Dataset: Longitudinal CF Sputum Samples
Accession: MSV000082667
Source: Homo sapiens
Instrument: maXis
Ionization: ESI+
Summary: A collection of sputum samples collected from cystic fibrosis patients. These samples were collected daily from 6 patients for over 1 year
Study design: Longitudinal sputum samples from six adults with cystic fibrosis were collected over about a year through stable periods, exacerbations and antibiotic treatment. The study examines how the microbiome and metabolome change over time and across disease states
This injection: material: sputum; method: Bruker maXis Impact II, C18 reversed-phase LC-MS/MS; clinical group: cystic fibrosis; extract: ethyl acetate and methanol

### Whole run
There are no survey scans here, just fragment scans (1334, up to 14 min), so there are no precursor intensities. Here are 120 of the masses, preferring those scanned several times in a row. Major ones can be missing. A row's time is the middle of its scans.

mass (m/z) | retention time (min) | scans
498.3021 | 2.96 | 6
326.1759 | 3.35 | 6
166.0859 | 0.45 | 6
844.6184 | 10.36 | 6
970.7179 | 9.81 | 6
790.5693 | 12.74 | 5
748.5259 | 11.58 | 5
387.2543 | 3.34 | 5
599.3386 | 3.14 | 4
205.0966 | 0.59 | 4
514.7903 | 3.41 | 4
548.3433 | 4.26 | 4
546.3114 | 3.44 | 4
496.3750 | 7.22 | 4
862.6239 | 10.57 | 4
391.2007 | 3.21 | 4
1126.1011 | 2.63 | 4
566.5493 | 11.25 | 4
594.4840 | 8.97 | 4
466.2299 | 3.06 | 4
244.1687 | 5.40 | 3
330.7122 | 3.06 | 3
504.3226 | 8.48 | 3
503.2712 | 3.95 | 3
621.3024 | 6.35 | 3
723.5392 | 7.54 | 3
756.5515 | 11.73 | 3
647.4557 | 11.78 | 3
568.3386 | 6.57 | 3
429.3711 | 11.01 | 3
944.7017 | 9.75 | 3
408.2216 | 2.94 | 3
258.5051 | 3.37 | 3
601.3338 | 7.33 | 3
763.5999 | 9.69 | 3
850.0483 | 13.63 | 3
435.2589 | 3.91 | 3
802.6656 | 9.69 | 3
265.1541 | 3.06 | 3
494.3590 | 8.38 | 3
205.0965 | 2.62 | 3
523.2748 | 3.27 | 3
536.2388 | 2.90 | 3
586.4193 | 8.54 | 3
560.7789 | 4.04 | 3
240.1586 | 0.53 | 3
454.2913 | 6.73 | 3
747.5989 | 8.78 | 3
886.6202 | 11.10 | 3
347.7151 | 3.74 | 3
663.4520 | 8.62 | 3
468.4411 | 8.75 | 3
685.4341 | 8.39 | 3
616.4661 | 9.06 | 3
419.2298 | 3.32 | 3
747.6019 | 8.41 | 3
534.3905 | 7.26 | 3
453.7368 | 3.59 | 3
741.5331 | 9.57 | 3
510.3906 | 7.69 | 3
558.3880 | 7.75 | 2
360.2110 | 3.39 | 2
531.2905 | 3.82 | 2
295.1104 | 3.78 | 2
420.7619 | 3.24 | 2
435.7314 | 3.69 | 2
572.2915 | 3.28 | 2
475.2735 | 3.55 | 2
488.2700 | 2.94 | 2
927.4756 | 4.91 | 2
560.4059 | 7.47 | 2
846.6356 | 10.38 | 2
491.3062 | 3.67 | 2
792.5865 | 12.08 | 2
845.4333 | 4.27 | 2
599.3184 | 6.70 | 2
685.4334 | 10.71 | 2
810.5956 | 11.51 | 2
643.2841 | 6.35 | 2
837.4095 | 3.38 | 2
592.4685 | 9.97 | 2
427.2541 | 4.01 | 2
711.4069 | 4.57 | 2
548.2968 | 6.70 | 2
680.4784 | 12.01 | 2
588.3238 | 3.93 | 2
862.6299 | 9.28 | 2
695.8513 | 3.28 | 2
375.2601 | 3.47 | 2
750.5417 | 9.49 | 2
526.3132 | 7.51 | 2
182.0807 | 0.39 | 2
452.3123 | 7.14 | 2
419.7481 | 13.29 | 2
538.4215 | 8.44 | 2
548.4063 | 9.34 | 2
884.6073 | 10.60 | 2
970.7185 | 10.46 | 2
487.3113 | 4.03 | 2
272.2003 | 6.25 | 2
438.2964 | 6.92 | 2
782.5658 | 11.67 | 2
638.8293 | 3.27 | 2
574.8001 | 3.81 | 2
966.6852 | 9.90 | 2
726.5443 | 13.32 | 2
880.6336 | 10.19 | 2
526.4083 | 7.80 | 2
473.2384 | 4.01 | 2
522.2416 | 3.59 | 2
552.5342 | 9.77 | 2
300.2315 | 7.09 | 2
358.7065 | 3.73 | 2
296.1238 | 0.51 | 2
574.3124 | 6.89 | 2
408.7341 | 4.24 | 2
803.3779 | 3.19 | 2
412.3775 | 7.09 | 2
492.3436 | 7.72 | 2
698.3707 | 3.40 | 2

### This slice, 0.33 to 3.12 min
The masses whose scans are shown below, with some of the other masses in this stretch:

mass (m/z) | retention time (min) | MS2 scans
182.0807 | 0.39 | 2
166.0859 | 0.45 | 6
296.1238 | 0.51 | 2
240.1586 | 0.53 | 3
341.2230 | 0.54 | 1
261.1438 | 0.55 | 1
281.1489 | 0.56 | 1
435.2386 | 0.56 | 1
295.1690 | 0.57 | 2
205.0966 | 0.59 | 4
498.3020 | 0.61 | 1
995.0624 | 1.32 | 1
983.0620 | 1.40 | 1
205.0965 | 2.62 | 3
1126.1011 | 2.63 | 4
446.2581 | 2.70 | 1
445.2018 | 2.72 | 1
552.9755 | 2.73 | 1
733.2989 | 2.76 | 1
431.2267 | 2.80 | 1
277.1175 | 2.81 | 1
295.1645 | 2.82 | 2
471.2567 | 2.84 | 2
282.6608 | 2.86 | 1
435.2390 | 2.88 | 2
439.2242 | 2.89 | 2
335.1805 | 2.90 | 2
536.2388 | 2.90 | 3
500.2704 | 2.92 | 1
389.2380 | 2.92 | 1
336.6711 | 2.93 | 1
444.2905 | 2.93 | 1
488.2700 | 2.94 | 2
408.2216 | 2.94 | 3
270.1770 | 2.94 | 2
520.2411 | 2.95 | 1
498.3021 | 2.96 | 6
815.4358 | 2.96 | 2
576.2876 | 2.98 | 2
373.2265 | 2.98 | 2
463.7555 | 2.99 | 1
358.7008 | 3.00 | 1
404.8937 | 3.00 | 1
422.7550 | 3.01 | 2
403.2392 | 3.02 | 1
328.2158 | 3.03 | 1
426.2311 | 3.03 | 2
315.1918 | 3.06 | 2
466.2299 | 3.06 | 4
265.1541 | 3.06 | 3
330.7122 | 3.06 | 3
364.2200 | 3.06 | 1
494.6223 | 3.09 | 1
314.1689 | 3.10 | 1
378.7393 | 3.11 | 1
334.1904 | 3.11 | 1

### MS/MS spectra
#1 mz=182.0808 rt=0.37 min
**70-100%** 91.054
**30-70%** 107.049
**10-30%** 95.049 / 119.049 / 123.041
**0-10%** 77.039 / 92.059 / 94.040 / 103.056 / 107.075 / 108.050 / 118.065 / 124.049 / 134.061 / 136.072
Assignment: Ion formula C9H12NO3+; adduct and structure open. (p = 1.00). Likely class: Carboxylic acids and derivatives.
Fragment ions: 119.049: C8H7O+; 118.065: C8H8N+; 107.049: C7H7O+; 95.049: C6H7O+; 91.054: C7H7+; 77.039: C6H5+

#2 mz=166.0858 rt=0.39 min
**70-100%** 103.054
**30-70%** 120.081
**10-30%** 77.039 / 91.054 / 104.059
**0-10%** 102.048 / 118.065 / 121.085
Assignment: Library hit: Phenylalanine; C9H11NO2; [M+H]+; NC(Cc1ccccc1)C(=O)O. Belongs to Organic acids and derivatives / Carboxylic acids and derivatives.
Fragment ions: 120.081: C8H10N+ phenylalanine immonium; 118.065: C8H8N+; 103.054: C8H7+; 91.054: C7H7+ benzyl/tropylium; 77.039: C6H5+ phenyl

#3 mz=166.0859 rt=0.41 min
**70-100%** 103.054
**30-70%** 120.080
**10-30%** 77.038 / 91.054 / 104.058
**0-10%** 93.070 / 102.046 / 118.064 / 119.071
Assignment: Level 3: C9H11NO2 | [M+H]+ | Phenylalanine or isomer | NC(Cc1ccccc1)C(=O)O. Class: Organic acids and derivatives > Carboxylic acids and derivatives.
Fragment ions: 120.080: C8H10N+; 118.064: C8H8N+; 103.054: C8H7+; 93.070: C7H9+; 91.054: C7H7+; 77.038: C6H5+

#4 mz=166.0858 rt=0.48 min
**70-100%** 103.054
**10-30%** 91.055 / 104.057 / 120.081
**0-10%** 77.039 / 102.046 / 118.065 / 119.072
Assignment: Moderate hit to Phenylalanine, NC(Cc1ccccc1)C(=O)O; C9H11NO2 as [M+H]+. The formula is firmer than the structure. (Carboxylic acids and derivatives).
Fragment ions: 120.081: C8H10N+; 118.065: C8H8N+; 103.054: C8H7+; 91.055: C7H7+; 77.039: C6H5+

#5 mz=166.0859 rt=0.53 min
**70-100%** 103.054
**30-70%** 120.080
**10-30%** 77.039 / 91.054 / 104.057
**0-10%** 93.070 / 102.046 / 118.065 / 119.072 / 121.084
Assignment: Level 2: Phenylalanine | C9H11NO2 | [M+H]+ | O=C(O)C(N)Cc1ccccc1. Class: Organic acids and derivatives > Carboxylic acids and derivatives.
Fragment ions: 120.080: C8H10N+ phenylalanine immonium; 118.065: C8H8N+; 103.054: C8H7+; 93.070: C7H9+; 91.054: C7H7+ benzyl/tropylium; 77.039: C6H5+ phenyl

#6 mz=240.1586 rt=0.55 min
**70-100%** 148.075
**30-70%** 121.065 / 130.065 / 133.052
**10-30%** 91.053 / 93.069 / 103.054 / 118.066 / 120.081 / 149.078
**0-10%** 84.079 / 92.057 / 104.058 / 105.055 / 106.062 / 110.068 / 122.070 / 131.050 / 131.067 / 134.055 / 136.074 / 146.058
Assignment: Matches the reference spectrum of Salbutamol. Formula C13H21NO3, ion [M+H]+, structure CC(C)(C)NCC(O)c1ccc(O)c(CO)c1. Belongs to Benzenoids / Benzene and substituted derivatives.
Fragment ions: 130.065: C9H8N+; 121.065: C8H9O+; 120.081: C8H10N+; 103.054: C8H7+; 93.069: C7H9+; 91.053: C7H7+ benzyl/tropylium

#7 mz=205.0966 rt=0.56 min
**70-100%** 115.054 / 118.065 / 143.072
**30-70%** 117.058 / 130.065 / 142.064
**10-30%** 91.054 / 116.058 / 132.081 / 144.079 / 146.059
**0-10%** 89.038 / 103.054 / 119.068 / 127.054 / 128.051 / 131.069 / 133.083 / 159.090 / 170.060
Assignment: C11H12N2O2, seen as [M+H]+. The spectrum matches Tryptophan, NC(Cc1c[nH]c2ccccc12)C(=O)O (MSI level 2). Belongs to Organoheterocyclic compounds / Indoles and derivatives.
Fragment ions: 170.060: C11H8NO+; 146.059: C9H8NO+; 143.072: C10H9N+•; 142.064: C10H8N+; 132.081: C9H10N+; 130.065: C9H8N+ indolylmethyl (quinolinium); 127.054: C10H7+; 118.065: C8H8N+; 115.054: C9H7+; 103.054: C8H7+; 91.054: C7H7+; 89.038: C7H5+

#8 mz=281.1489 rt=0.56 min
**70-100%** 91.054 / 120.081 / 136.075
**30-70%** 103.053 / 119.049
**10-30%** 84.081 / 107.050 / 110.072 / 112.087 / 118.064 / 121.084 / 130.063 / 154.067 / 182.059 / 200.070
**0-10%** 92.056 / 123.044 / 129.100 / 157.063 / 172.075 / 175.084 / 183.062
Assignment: Likely formula C14H20N2O4 ([M+H]+, ion C14H21N2O4+). (p = 0.94). Likely class: Carboxylic acids and derivatives.
Fragment ions: 200.070: C12H10NO2+; 172.075: C11H10NO+; 136.075: C8H10NO+; 123.044: C7H7O2+; 120.081: C8H10N+; 119.049: C8H7O+; 118.064: C8H8N+; 107.050: C7H7O+; 103.053: C8H7+; 91.054: C7H7+; 84.081: C5H10N+

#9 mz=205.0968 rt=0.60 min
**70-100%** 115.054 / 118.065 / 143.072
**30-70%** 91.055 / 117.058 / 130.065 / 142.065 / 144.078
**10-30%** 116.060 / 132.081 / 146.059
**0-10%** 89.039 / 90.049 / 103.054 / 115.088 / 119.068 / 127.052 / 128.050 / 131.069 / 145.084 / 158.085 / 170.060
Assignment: C11H12N2O2, seen as [M+H]+. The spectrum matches Tryptophan, NC(Cc1c[nH]c2ccccc12)C(=O)O (MSI level 2). Compound class: Indoles and derivatives.
Fragment ions: 170.060: C11H8NO+; 146.059: C9H8NO+; 143.072: C10H9N+•; 142.065: C10H8N+; 132.081: C9H10N+; 130.065: C9H8N+ indolylmethyl (quinolinium); 128.050: C9H6N+; 118.065: C8H8N+; 117.058: C8H7N+•; 115.054: C9H7+; 103.054: C8H7+; 91.055: C7H7+; 89.039: C7H5+

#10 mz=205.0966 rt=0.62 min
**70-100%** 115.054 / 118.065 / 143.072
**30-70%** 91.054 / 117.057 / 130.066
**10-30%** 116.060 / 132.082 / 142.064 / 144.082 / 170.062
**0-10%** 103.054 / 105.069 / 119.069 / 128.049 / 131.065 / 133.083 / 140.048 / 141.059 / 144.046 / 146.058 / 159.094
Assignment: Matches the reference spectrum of Tryptophan. Formula C11H12N2O2, ion [M+H]+, structure c12ccccc1[nH]cc2CC(N)C(=O)O. (Indoles and derivatives).
Fragment ions: 143.072: C10H9N+•; 142.064: C10H8N+; 140.048: C10H6N+; 128.049: C9H6N+; 118.065: C8H8N+; 117.057: C8H7N+•; 115.054: C9H7+; 105.069: C8H9+; 103.054: C8H7+; 91.054: C7H7+

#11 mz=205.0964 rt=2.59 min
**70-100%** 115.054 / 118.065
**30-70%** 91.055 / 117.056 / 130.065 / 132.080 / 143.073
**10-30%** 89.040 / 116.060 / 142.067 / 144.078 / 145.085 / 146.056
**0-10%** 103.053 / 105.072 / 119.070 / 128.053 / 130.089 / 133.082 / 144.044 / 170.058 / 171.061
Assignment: Neutral formula C11H12N2O2 ([M+H]+); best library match Tryptophan, SMILES NC(Cc1c[nH]c2ccccc12)C(=O)O. A positional isomer or stereoisomer could give the same spectrum. Compound class: Organoheterocyclic compounds > Indoles and derivatives.
Fragment ions: 143.073: C10H9N+•; 132.080: C9H10N+; 130.065: C9H8N+ indolylmethyl (quinolinium); 118.065: C8H8N+; 117.056: C8H7N+•; 115.054: C9H7+; 103.053: C8H7+; 91.055: C7H7+

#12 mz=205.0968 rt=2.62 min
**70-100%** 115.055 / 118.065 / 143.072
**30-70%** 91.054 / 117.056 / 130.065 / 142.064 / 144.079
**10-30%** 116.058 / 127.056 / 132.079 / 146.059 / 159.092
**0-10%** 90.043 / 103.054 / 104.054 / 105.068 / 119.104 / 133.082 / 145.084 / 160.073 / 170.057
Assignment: Putatively Tryptophan (C11H12N2O2, [M+H]+): NC(Cc1c[nH]c2ccccc12)C(=O)O. Belongs to Organoheterocyclic compounds / Indoles and derivatives.
Fragment ions: 159.092: C10H11N2+ tryptophan immonium; 146.059: C9H8NO+; 143.072: C10H9N+•; 142.064: C10H8N+; 130.065: C9H8N+ indolylmethyl (quinolinium); 118.065: C8H8N+; 117.056: C8H7N+•; 115.055: C9H7+; 103.054: C8H7+; 91.054: C7H7+

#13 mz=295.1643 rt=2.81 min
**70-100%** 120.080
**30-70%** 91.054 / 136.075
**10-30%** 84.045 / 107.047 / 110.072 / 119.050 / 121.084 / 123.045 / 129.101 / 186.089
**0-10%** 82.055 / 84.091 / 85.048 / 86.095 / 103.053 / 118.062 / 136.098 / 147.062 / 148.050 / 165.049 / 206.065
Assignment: Likely formula C15H22N2O4 ([M+H]+, ion C15H23N2O4+). (p = 0.94). Likely class: Carboxylic acids and derivatives.
Fragment ions: 136.075: C8H10NO+; 123.045: C7H7O2+; 120.080: C8H10N+; 119.050: C8H7O+; 103.053: C8H7+; 91.054: C7H7+; 84.045: C4H6NO+

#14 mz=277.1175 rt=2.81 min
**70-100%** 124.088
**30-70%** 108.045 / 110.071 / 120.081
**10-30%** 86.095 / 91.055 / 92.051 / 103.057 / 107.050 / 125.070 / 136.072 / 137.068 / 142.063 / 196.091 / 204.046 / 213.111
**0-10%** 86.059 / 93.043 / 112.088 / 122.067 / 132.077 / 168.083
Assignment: Best ion formula, uncertain: C14H17N2O4+. (p = 0.59).
Fragment ions: 125.070: C6H9N2O+; 120.081: C8H10N+; 108.045: C6H6NO+; 107.050: C7H7O+; 86.095: C5H12N+; 86.059: C4H8NO+

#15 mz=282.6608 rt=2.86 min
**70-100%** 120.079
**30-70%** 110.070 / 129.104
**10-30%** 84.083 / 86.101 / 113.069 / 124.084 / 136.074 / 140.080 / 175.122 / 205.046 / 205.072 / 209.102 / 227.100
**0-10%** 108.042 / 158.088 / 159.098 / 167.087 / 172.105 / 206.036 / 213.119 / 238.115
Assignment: No confident match or formula.

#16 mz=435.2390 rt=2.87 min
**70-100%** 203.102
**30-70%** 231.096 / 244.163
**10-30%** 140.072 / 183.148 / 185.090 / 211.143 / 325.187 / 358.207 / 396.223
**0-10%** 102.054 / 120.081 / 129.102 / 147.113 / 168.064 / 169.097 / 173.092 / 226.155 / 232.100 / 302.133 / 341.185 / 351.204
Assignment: Probably not a sample metabolite as such: magnesium adduct ion, MgC15H38N3O8Na+. (p = 0.59)

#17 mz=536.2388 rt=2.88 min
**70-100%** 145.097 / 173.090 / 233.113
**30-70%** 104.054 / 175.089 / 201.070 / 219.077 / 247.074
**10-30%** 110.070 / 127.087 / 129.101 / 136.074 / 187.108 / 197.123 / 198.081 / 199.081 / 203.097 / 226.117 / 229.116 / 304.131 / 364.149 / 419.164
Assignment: Best ion formula, uncertain: C21H38N5O9S+. (p = 0.50).
Fragment ions: 419.164: C15H25N5O9+•; 364.149: C9H26N5O8S+; 304.131: C12H22N3O4S+; 233.113: C9H17N2O5+; 229.116: C8H15N5O3+•; 219.077: C11H11N2O3+; 187.108: C8H15N2O3+; 175.089: C7H15N2OS+; 145.097: C6H13N2O2+; 136.074: C6H8N4+•; 127.087: C6H11N2O+

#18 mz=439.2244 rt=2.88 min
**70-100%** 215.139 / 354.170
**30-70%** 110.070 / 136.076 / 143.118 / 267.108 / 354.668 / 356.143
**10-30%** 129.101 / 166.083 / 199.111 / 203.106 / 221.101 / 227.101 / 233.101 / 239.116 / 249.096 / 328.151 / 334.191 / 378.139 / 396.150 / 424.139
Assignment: Low-mass fragments fit 143.118 C7H15N2O+.

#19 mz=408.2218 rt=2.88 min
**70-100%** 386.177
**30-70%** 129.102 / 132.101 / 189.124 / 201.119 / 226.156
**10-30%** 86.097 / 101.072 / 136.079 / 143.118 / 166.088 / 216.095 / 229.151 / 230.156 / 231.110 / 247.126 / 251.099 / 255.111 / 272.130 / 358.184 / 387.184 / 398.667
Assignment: Low-mass fragments fit 129.102 C6H13N2O+.

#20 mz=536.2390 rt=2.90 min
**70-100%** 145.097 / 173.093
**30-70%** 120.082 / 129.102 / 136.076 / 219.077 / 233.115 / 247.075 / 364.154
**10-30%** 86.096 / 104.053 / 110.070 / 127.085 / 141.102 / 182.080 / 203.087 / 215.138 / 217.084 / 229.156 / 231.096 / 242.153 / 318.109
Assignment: Low-mass fragments fit 145.097 C6H13N2O2+, 141.102 C7H13N2O+, 86.096 C5H12N+. Possible markers: 86.096 (leucine or isoleucine immonium).

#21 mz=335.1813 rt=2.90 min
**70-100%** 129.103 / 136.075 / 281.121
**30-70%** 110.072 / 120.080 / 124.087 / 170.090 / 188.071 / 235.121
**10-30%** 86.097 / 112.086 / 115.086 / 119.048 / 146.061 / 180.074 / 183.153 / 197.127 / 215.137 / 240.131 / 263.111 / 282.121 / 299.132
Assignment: Low-mass fragments fit 124.087 C6H10N3+, 120.080 C8H10N+, 115.086 C5H11N2O+. Possible markers: 120.080 (phenylalanine immonium).

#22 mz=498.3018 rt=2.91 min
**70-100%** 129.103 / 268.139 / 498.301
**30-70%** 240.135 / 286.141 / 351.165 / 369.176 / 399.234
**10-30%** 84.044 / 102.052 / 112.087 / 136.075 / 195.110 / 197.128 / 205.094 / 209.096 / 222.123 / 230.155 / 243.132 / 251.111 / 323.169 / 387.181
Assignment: Likely formula C22H39N7O6 ([M+H]+, ion C22H40N7O6+). This scan alone may not settle the call. (p = 0.89).
Ranked candidates for C22H39N7O6 [M+H]+: 0.10 CC(C)CC(NC(=O)C(CCCNC(=N)N)NC(=O)C1CCC(=O)N1)C(=O)NC(C(=O)O)C(C)C (in silico); 0.04 CCC(C)C(NC(=O)C(CCCNC(=N)N)NC(=O)C1CCC(=O)N1)C(=O)NC(C(=O)O)C(C)C (in silico); 0.86 something else
Fragment ions: 498.301: C22H40N7O6+ (precursor); 399.234: C17H31N6O5+; 369.176: C16H25N4O6+; 351.165: C16H23N4O5+; 323.169: C13H21N7O3+•; 286.141: C14H22O6+•; 268.139: C11H18N5O3+; 243.132: C9H17N5O3+•; 240.135: C13H20O4+•; 222.123: C11H16N3O2+; 209.096: C15H13O+; 197.128: C10H17N2O2+; 136.075: C8H10NO+; 129.103: C6H13N2O+; 112.087: C5H10N3+; 84.044: C4H6NO+

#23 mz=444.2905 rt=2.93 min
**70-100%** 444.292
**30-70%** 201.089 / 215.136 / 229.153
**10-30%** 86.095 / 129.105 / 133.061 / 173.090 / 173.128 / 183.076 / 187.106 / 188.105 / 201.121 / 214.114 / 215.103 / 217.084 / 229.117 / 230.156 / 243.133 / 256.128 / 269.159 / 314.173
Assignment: Low-mass fragments fit 173.128 C8H17N2O2+.

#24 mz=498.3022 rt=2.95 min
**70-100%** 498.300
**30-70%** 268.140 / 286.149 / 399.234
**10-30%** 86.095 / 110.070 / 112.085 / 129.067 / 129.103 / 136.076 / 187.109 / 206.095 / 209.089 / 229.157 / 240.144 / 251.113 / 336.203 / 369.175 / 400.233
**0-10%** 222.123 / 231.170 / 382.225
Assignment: Likely formula C22H39N7O6 ([M+H]+, ion C22H40N7O6+). (p = 0.92).
Ranked candidates for C22H39N7O6 [M+H]+: 0.12 CC(C)CC(NC(=O)C(CCCNC(=N)N)NC(=O)C1CCC(=O)N1)C(=O)NC(C(=O)O)C(C)C (in silico); 0.05 CCC(C)C(NC(=O)C(CCCNC(=N)N)NC(=O)C1CCC(=O)N1)C(=O)NC(C(=O)O)C(C)C (in silico); 0.83 something else
Fragment ions: 498.300: C22H40N7O6+ (precursor); 400.233: C21H30N5O3+; 399.234: C17H31N6O5+; 336.203: C16H26N5O3+; 268.140: C11H18N5O3+; 251.113: C11H15N4O3+; 231.170: C11H23N2O3+; 229.157: C16H21O+; 222.123: C11H16N3O2+; 206.095: C15H12N+; 187.109: C11H13N3+•; 136.076: C8H10NO+

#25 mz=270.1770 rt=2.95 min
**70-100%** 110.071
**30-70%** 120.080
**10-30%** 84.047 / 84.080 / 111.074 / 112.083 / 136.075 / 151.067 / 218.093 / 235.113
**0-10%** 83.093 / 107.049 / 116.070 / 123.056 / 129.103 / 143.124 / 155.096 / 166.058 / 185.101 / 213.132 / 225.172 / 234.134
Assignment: Low-mass fragments fit 116.070 C5H10NO2+, 84.080 C5H10N+. Possible markers: 84.080 (lysine or pipecolate immonium).

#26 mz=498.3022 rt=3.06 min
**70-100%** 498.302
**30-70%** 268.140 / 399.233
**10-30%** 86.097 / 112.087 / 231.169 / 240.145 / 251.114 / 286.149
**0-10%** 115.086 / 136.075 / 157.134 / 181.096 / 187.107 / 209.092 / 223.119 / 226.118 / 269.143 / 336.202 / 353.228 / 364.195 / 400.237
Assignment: Likely formula C22H39N7O6 ([M+H]+, ion C22H40N7O6+). (p = 0.96).
Ranked candidates for C22H39N7O6 [M+H]+: 0.12 CC(C)CC(NC(=O)C(CCCNC(=N)N)NC(=O)C1CCC(=O)N1)C(=O)NC(C(=O)O)C(C)C (in silico); 0.05 CCC(C)C(NC(=O)C(CCCNC(=N)N)NC(=O)C1CCC(=O)N1)C(=O)NC(C(=O)O)C(C)C (in silico); 0.83 something else
Fragment ions: 498.302: C22H40N7O6+ (precursor); 399.233: C17H31N6O5+; 353.228: C16H29N6O3+; 336.202: C16H26N5O3+; 286.149: C11H20N5O4+; 268.140: C11H18N5O3+; 251.114: C11H15N4O3+; 240.145: C10H18N5O2+; 231.169: C11H23N2O3+; 226.118: C10H16N3O3+; 223.119: C10H15N4O2+; 209.092: C10H13N2O3+; 187.107: C8H15N2O3+; 136.075: C8H10NO+; 115.086: C5H11N2O+; 112.087: C5H10N3+; 86.097: C5H12N+

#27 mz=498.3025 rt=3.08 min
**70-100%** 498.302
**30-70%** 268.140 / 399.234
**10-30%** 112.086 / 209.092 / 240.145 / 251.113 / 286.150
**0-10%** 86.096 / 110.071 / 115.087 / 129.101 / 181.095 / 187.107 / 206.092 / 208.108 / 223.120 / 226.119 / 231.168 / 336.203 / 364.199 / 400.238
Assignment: Likely formula C22H39N7O6 ([M+H]+, ion C22H40N7O6+). (p = 0.97). Likely class: Polypeptides.
Ranked candidates for C22H39N7O6 [M+H]+: 0.12 CC(C)CC(NC(=O)C(CCCNC(=N)N)NC(=O)C1CCC(=O)N1)C(=O)NC(C(=O)O)C(C)C (in silico); 0.05 CCC(C)C(NC(=O)C(CCCNC(=N)N)NC(=O)C1CCC(=O)N1)C(=O)NC(C(=O)O)C(C)C (in silico); 0.83 something else
Fragment ions: 498.302: C22H40N7O6+ (precursor); 399.234: C17H31N6O5+; 336.203: C16H26N5O3+; 286.150: C11H20N5O4+; 268.140: C11H18N5O3+; 251.113: C11H15N4O3+; 226.119: C10H16N3O3+; 223.120: C12H17NO3+•; 209.092: C10H13N2O3+; 208.108: C10H14N3O2+; 206.092: C10H12N3O2+; 187.107: C8H15N2O3+; 115.087: C5H11N2O+; 112.086: C5H10N3+; 110.071: C5H8N3+; 86.096: C5H12N+

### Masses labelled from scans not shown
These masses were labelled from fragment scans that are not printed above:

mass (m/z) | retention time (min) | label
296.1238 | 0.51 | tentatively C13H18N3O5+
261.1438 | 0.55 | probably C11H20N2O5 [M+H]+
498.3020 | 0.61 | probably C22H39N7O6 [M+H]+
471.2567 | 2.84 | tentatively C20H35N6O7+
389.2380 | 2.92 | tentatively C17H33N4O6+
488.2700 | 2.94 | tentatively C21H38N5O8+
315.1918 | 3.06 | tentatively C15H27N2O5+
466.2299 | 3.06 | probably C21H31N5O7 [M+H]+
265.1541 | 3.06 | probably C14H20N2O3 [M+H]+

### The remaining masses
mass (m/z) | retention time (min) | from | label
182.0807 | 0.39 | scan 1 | C9H12NO3+
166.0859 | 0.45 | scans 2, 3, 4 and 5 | putatively Phenylalanine, C9H11NO2 [M+H]+
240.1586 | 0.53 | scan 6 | putatively Salbutamol, C13H21NO3 [M+H]+
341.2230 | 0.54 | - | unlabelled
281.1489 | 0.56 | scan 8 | probably C14H20N2O4 [M+H]+
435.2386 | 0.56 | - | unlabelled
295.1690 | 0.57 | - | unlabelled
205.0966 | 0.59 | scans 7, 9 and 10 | putatively Tryptophan, C11H12N2O2 [M+H]+
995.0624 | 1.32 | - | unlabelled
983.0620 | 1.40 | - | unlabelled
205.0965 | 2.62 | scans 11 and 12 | putatively Tryptophan, C11H12N2O2 [M+H]+
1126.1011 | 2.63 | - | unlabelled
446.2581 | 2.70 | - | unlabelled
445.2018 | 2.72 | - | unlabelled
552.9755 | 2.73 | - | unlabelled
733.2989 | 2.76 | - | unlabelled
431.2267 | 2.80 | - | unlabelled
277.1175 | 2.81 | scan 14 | tentatively C14H17N2O4+
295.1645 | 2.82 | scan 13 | probably C15H22N2O4 [M+H]+
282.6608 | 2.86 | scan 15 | unlabelled
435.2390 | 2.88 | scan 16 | probably a magnesium adduct ion
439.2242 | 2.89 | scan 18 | unlabelled
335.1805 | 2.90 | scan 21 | unlabelled
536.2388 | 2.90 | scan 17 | tentatively C21H38N5O9S+
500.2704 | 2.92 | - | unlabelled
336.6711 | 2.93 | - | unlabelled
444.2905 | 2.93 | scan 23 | unlabelled
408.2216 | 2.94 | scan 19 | unlabelled
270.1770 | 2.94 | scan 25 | unlabelled
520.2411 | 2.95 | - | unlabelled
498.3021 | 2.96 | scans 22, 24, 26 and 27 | probably C22H39N7O6 [M+H]+
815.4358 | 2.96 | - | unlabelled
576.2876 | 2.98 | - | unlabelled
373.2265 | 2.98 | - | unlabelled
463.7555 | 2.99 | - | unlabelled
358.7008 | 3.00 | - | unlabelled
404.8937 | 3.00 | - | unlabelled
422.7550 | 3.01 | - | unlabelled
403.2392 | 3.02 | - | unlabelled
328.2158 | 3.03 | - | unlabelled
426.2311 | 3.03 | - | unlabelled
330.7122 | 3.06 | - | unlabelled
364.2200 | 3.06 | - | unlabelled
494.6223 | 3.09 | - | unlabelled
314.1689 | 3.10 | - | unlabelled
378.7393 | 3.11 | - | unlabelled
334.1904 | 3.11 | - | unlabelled